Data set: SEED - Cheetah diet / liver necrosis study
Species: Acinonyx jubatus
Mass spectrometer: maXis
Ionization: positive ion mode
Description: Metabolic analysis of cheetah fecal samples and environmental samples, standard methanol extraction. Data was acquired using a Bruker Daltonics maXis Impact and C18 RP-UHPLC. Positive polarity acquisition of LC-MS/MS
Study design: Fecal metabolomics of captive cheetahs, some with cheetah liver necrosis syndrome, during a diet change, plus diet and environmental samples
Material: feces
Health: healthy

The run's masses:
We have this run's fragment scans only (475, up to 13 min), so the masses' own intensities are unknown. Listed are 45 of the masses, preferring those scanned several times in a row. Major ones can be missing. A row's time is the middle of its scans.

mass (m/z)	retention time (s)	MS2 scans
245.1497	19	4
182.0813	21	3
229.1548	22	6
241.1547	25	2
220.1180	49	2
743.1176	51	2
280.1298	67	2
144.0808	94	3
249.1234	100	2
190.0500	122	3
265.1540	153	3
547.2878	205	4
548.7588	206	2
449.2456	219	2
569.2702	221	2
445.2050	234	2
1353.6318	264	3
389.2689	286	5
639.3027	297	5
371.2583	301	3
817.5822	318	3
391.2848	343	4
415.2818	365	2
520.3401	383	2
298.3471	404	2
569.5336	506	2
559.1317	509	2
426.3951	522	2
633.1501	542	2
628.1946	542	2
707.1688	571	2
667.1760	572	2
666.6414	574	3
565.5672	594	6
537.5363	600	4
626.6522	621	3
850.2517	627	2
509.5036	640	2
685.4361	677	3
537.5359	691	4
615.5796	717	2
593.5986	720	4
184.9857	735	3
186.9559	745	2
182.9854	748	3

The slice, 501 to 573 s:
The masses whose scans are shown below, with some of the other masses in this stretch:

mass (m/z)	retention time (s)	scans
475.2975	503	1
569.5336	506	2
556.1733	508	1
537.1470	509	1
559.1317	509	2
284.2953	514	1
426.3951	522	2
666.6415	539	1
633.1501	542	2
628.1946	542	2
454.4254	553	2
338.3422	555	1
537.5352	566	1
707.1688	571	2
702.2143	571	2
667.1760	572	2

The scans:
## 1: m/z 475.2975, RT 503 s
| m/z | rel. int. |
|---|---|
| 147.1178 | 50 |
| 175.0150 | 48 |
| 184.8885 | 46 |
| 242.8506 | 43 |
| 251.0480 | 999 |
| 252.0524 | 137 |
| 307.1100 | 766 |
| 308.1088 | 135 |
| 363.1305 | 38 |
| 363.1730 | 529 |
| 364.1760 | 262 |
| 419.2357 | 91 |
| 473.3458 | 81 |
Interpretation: Ion C28H44O4P+, likely [M+H]+ of C28H43O4P; structure open.

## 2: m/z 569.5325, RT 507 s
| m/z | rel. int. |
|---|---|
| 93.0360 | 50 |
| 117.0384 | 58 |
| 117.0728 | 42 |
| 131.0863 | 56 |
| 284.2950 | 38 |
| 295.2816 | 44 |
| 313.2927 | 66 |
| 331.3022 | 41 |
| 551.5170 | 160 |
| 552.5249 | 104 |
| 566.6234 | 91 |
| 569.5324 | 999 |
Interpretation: Reads as inorganic or metal-containing ion. This scan alone may not settle the call.

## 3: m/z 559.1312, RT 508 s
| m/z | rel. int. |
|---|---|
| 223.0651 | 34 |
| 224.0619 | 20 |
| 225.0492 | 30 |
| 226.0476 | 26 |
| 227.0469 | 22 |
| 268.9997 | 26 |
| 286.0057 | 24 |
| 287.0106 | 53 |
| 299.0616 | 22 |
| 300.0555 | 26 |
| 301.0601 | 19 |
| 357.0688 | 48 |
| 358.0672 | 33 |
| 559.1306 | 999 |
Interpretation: Reads as siloxane background ion. This scan alone may not settle the call.

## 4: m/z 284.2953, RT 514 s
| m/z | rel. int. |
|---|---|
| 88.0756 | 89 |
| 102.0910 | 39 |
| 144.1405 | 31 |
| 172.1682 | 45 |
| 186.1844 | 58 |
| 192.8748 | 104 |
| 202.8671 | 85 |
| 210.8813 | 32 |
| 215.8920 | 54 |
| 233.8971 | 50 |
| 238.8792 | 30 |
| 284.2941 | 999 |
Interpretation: Ion C18H38NO+, likely [M+H]+ of C18H37NO; structure open.

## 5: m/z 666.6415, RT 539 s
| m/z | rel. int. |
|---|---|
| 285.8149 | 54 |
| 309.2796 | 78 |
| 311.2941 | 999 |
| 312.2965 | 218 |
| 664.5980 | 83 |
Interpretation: Tentative composition C42H84NO4+.
Peak assignments: 311.2941: C20H39O2+; 309.2796: C20H37O2+

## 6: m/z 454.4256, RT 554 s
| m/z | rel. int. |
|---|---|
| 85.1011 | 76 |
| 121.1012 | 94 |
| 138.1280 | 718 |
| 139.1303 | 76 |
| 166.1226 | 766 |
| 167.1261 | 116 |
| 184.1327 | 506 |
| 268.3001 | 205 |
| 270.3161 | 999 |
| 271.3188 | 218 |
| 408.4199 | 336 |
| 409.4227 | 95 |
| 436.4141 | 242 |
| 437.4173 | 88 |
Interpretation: [M+H]+ of C28H55NO3; a weak lead is 10-(octadecylamino)-10-oxodecanoic acid, CCCCCCCCCCCCCCCCCCNC(=O)CCCCCCCCC(=O)O or something close to it. Class: Fatty Acyls.
Peak assignments: 436.4141: C28H54NO2+ (loss of H2O); 408.4199: C27H54NO+ (loss of CH2O2); 270.3161: C18H40N+ (loss of C10H16O3); 268.3001: C18H38N+ (loss of C10H18O3); 184.1327: C10H18NO2+; 166.1226: C10H16NO+; 138.1280: C9H16N+; 121.1012: C9H13+; 85.1011: C6H13+

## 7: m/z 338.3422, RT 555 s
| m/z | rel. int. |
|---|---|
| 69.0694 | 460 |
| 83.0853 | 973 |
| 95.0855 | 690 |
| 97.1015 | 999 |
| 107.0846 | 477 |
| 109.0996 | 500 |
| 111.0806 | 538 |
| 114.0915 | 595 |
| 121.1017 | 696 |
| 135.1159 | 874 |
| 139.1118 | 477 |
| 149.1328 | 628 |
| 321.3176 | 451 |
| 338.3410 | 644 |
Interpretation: Ion C22H44NO+, likely [M+H]+ of C22H43NO; structure open. Class: Fatty Acyls.
Peak assignments: 338.3410: C22H44NO+ precursor; 149.1328: C11H17+; 139.1118: C9H15O+ (loss of C13H29N); 135.1159: C10H15+; 121.1017: C9H13+; 114.0915: C6H12NO+; 111.0806: C7H11O+; 107.0846: C8H11+; 97.1015: C7H13+; 95.0855: C7H11+; 83.0853: C6H11+; 69.0694: C5H9+

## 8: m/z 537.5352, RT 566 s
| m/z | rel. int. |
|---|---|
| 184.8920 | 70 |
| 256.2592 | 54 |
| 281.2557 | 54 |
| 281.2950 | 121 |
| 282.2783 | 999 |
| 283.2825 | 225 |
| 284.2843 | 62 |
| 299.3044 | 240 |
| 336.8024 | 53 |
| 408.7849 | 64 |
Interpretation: [M+H]+ of C34H68N2O2; a weak lead is N-[2-(hexadecanoylamino)ethyl]hexadecanamide, CCCCCCCCCCCCCCCC(=O)NCCNC(=O)CCCCCCCCCCCCCCC or something close to it. Class: Fatty Acyls. This scan alone may not settle the call.
Peak assignments: 282.2783: C18H36NO+; 281.2950: C18H37N2+

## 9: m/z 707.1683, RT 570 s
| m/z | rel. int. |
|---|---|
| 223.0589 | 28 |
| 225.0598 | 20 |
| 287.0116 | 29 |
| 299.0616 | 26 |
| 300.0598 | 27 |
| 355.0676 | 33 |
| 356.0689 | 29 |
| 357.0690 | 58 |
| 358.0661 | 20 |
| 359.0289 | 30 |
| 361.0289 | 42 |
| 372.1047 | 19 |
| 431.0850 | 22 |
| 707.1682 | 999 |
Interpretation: Reads as siloxane background ion. This scan alone may not settle the call.

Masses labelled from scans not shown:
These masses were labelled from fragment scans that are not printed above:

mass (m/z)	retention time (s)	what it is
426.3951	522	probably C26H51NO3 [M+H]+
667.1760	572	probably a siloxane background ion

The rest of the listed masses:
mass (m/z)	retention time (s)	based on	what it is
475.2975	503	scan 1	probably C28H43O4P [M+H]+
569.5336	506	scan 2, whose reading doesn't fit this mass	unlabelled
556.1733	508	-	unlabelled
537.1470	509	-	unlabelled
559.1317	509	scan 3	probably a siloxane background ion
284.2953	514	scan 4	probably C18H37NO [M+H]+
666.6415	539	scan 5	tentatively C42H84NO4+
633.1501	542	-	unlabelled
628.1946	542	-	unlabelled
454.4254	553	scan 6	tentatively 10-(octadecylamino)-10-oxodecanoic acid or an isomer, C28H55NO3 [M+H]+, usually a lab contaminant
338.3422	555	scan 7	probably C22H43NO [M+H]+
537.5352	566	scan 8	tentatively N-[2-(hexadecanoylamino)ethyl]hexadecanamide or an isomer, C34H68N2O2 [M+H]+, usually a lab contaminant
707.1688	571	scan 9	probably a siloxane background ion
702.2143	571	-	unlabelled